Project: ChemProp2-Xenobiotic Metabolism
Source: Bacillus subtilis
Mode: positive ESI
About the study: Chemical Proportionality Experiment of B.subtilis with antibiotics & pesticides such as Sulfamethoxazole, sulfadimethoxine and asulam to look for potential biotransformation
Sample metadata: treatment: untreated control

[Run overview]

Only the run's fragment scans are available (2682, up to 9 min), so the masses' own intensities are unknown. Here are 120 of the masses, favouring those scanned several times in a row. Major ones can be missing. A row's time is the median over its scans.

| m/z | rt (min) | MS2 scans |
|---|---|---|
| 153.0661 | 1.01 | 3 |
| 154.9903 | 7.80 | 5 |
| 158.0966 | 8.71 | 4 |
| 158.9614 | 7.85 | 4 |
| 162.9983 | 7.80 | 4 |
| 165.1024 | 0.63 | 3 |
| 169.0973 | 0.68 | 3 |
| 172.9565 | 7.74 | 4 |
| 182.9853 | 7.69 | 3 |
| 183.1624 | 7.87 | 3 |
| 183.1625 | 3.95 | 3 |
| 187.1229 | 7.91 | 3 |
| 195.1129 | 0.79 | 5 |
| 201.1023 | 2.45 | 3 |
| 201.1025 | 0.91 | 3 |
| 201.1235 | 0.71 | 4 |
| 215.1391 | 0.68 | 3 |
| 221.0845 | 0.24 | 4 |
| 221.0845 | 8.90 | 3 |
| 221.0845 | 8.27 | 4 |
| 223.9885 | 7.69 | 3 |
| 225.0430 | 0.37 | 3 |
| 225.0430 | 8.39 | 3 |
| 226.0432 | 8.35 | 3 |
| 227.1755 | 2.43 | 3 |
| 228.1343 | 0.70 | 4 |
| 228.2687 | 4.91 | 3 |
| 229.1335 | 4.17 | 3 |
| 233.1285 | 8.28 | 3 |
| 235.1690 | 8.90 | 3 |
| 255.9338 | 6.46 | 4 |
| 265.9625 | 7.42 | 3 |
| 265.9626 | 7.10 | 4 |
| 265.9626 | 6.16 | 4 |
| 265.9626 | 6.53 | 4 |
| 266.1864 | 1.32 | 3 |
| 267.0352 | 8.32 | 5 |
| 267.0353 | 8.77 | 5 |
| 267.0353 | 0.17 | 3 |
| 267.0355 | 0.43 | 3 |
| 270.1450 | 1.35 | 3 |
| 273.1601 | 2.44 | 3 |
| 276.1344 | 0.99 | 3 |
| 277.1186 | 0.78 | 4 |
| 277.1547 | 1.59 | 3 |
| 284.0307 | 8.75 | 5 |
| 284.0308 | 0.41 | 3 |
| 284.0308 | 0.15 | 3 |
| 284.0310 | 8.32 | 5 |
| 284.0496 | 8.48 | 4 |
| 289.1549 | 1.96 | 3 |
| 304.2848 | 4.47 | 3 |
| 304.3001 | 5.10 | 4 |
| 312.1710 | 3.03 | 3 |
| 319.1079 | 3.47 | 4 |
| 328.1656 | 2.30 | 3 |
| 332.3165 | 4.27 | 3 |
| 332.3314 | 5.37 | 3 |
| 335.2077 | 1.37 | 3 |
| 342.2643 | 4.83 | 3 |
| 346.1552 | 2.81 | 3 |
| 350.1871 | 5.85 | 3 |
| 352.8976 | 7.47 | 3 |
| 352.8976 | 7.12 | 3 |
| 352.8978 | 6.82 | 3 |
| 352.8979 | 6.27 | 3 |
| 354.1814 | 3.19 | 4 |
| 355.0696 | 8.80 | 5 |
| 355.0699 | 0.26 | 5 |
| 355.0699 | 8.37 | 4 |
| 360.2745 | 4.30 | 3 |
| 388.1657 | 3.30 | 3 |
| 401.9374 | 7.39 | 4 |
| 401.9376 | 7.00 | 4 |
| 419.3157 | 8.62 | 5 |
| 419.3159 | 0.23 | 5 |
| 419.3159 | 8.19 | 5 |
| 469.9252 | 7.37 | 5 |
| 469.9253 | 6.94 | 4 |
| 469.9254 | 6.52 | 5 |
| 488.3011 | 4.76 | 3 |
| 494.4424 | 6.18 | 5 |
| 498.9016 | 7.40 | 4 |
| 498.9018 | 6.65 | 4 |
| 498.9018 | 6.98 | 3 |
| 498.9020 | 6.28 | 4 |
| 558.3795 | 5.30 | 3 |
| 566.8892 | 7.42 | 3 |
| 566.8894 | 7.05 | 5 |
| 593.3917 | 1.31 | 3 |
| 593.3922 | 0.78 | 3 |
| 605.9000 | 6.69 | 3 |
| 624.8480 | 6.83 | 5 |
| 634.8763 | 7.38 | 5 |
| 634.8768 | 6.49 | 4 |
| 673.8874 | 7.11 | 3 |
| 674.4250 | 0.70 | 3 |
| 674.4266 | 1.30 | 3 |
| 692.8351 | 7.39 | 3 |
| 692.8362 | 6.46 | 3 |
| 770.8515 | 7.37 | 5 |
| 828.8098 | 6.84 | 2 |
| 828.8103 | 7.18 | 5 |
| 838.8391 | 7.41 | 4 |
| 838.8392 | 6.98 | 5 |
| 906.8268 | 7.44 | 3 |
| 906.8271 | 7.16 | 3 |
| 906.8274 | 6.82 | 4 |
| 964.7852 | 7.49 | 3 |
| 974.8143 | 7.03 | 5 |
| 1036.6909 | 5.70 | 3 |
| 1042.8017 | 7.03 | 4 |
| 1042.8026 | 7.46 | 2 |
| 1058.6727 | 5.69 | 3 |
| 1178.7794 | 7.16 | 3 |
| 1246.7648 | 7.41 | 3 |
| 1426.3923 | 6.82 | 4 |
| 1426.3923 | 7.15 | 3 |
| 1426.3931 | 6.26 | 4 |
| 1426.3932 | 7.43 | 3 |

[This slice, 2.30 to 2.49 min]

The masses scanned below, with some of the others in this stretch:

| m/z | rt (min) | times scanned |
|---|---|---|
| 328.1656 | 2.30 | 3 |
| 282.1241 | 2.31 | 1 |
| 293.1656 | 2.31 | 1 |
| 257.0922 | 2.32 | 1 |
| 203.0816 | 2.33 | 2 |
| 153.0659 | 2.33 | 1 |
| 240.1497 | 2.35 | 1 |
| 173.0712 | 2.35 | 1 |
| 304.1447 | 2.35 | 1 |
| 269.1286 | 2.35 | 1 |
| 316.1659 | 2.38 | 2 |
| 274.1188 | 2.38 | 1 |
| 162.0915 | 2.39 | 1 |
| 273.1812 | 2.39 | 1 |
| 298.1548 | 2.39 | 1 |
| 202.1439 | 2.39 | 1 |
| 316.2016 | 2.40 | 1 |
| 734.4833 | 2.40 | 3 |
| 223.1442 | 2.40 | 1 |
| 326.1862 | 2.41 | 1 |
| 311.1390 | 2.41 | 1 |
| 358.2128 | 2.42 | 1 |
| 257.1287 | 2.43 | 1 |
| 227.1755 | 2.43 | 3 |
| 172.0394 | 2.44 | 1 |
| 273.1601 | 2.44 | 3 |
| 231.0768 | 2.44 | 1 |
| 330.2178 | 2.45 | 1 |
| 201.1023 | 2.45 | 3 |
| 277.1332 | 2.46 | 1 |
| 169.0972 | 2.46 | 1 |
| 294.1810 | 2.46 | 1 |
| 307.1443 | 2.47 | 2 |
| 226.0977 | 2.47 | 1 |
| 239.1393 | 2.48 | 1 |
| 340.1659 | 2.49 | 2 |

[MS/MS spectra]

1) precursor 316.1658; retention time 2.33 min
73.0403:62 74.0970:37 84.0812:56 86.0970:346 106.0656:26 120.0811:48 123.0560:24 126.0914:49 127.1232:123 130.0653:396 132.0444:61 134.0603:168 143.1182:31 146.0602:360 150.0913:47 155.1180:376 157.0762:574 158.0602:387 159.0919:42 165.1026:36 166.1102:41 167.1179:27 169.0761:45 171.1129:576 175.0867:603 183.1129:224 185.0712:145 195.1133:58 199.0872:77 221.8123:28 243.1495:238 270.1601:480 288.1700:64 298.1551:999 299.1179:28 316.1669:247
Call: [M+H]+ of C17H21N3O3; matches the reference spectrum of CC(C)CC1NC(=O)C2CC3(O)c4ccccc4NC3N2C1=O. A positional isomer or stereoisomer could give the same spectrum. Class: Organoheterocyclic compounds / Indoles and derivatives.

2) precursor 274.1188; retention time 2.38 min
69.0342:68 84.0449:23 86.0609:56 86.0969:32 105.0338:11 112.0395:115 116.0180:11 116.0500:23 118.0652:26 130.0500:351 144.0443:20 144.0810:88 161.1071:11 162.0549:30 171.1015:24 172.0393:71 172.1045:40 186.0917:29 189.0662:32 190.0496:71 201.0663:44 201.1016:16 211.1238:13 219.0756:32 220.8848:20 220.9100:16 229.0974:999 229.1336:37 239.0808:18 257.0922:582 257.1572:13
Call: Fragments: 257.0922 C14H13N2O3+, 229.0974 C13H13N2O2+, 130.0500 C5H8NO3+. Ion formula C14H16N3O3+; adduct and structure open. Estimated probability 0.99.

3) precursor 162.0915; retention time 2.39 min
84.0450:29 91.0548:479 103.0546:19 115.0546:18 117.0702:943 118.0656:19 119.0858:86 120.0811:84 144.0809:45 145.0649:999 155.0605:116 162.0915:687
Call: Ion formula C10H12NO+; adduct and structure open. Estimated probability 0.99.

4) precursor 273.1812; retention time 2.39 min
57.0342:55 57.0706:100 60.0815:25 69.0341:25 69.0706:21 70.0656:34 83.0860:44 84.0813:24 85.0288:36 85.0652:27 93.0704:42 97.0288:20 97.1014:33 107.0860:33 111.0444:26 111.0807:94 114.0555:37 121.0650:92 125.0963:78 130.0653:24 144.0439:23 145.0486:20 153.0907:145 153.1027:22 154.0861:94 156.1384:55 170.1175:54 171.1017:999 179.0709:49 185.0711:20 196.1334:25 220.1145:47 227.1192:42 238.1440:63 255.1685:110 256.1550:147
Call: Assigned product ions: 256.1550 C13H22NO4+, 171.1017 C9H15O3+, 153.0907 C9H13O2+. Best ion formula, uncertain: C13H25N2O4+. Estimated probability 0.77.

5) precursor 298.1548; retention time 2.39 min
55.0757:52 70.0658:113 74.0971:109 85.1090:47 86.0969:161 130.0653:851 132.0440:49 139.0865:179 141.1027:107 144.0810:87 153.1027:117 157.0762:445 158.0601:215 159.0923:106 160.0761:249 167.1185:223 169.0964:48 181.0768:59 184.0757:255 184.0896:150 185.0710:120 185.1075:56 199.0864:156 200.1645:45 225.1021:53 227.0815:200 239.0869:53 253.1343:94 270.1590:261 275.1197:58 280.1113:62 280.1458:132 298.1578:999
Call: Comes out with scan 1, and together they fit one molecule, C17H21N3O3, as [M+H]+ there and [M+H-H2O]+ here. Going by this scan only: Mass differences fit CH3NO to 253.1343. Low-mass fragments fit 167.1185 C9H15N2O+, 158.0601 C10H8NO+, 157.0762 C10H9N2+, 139.0865 C7H11N2O+, 130.0653 C9H8N+. Possible markers: 130.0653 (indole methylene).

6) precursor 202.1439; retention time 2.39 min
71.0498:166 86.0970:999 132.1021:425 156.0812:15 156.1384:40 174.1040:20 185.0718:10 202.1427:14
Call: Fragment formulas: 132.1021 C6H14NO2+, 86.0970 C5H12N+. C10H20NO3+; most likely C10H19NO3 as [M+H]+. No structure assigned. Estimated probability 1.00. Likely class: Carboxylic acids and derivatives.

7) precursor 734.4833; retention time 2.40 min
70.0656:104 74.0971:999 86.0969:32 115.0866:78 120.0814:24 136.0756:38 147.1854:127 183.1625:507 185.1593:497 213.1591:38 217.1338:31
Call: Low-mass fragments fit 115.0866 C5H11N2O+, 74.0971 C4H12N+, 70.0656 C4H8N+.

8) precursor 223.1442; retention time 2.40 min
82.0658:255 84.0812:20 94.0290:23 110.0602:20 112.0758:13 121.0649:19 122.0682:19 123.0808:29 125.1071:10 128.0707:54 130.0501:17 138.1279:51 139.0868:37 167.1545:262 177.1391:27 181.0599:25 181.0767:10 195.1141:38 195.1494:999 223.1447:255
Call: Assigned product ions: 195.1494 C11H19N2O+, 167.1545 C10H19N2+. Ion formula C12H19N2O2+; adduct and structure open. Estimated probability 1.00. Likely class: Carboxylic acids and derivatives.

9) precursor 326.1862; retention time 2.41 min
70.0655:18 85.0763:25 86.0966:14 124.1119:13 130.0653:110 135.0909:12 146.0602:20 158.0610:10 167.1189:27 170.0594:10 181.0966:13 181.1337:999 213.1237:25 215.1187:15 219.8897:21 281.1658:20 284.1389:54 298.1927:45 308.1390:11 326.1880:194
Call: Fragment formulas: 298.1927 C18H24N3O+, 181.1337 C10H17N2O+, 130.0653 C9H8N+. C19H24N3O2+; most likely C19H23N3O2 as [M+H]+. No structure assigned. Estimated probability 0.82.

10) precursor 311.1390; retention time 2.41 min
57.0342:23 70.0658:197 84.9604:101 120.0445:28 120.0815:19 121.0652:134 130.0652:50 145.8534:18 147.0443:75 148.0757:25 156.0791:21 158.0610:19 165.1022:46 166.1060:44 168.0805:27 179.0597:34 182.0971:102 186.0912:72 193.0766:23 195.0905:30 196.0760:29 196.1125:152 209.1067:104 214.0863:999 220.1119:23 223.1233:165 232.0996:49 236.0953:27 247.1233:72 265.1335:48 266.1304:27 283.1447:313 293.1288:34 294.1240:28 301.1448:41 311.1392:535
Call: Best ion formula, uncertain: C18H19N2O3+. This ion alone may not settle the call. Estimated probability 0.54.

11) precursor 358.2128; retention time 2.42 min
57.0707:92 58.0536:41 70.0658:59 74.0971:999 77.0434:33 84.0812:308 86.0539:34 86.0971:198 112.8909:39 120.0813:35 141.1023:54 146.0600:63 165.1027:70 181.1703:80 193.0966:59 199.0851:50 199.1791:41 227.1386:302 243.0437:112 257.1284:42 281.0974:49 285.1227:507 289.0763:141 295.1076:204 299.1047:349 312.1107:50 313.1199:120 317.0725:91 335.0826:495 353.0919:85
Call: Best ion formula, uncertain: C20H28N3O3+.

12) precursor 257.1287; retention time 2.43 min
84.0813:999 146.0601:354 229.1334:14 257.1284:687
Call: Assigned product ions: 146.0601 C9H8NO+, 84.0813 C5H10N+. Ion formula C15H17N2O2+; adduct and structure open. Estimated probability 0.99.

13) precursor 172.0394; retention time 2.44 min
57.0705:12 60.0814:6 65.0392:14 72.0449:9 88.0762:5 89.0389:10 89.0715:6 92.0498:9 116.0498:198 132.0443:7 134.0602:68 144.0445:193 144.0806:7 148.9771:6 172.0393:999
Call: Ion formula C10H6NO2+; adduct and structure open. Estimated probability 0.99.

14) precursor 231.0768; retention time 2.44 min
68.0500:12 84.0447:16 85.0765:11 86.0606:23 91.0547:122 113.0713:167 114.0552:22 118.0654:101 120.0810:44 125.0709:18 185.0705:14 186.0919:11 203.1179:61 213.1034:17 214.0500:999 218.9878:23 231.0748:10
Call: Ion formula C12H11N2O3+; adduct and structure open. Estimated probability 0.95.

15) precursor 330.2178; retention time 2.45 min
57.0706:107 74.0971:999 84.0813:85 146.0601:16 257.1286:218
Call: Low-mass fragments fit 84.0813 C5H10N+, 74.0971 C4H12N+. Formula candidates: C19H28N3O2+, score 0.82. Top candidate: [M+H]+ of C19H27N3O2.

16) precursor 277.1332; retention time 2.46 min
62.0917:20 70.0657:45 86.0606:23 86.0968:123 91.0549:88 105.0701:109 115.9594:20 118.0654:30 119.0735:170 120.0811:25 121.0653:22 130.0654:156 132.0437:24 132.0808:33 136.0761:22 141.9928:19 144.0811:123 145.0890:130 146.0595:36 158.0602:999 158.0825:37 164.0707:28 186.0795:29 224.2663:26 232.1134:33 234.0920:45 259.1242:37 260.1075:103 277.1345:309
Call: Ion formula C18H17N2O+; adduct and structure open. Estimated probability 1.00.

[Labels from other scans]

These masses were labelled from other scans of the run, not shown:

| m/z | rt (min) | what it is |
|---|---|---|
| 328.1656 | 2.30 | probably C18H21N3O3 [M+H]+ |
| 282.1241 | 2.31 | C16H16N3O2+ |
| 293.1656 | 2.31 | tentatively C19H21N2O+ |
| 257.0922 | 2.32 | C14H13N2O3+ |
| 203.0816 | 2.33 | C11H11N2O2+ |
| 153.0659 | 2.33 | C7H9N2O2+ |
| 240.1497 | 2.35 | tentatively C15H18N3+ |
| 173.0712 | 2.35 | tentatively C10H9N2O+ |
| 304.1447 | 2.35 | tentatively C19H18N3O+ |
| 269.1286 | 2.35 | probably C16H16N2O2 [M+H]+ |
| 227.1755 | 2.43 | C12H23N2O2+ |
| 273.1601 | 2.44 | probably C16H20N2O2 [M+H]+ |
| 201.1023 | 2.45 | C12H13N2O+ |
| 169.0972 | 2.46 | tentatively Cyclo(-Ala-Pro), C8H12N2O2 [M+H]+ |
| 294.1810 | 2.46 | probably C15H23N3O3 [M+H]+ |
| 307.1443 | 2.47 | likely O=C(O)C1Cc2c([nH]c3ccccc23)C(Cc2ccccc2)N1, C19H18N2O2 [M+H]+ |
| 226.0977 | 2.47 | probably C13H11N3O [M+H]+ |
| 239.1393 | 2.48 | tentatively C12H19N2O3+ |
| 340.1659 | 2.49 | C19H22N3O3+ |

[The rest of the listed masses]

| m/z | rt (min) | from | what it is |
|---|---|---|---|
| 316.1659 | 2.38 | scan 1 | putatively CC(C)CC1NC(=O)C2CC3(O)c4ccccc4NC3N2C1=O or an isomer, C17H21N3O3 [M+H]+ |
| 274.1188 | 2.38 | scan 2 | C14H16N3O3+ |
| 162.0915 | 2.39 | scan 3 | C10H12NO+ |
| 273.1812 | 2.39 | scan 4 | tentatively C13H25N2O4+ |
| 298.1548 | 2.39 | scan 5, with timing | probably [M+H-H2O]+ of the molecule that gives 316.1659 (putatively CC(C)CC1NC(=O)C2CC3(O)c4ccccc4NC3N2C1=O or an isomer) |
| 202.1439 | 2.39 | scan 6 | probably C10H19NO3 [M+H]+ |
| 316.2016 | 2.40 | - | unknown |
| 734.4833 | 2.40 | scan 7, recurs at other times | unknown (perhaps background, or a peak's tail) |
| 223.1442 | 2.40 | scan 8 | C12H19N2O2+ |
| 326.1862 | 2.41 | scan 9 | probably C19H23N3O2 [M+H]+ |
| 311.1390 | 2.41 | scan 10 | tentatively C18H19N2O3+ |
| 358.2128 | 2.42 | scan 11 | tentatively C20H28N3O3+ |
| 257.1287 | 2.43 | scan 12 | C15H17N2O2+ |
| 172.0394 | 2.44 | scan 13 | C10H6NO2+ |
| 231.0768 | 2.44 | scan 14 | C12H11N2O3+ |
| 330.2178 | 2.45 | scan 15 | unknown |
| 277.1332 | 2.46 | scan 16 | C18H17N2O+ |

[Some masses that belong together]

- At 2.38 min, 2 masses probably come from one molecule, putatively CC(C)CC1NC(=O)C2CC3(O)c4ccccc4NC3N2C1=O or an isomer (C17H21N3O3): 316.1659 [M+H]+ and 298.1548 [M+H-H2O]+.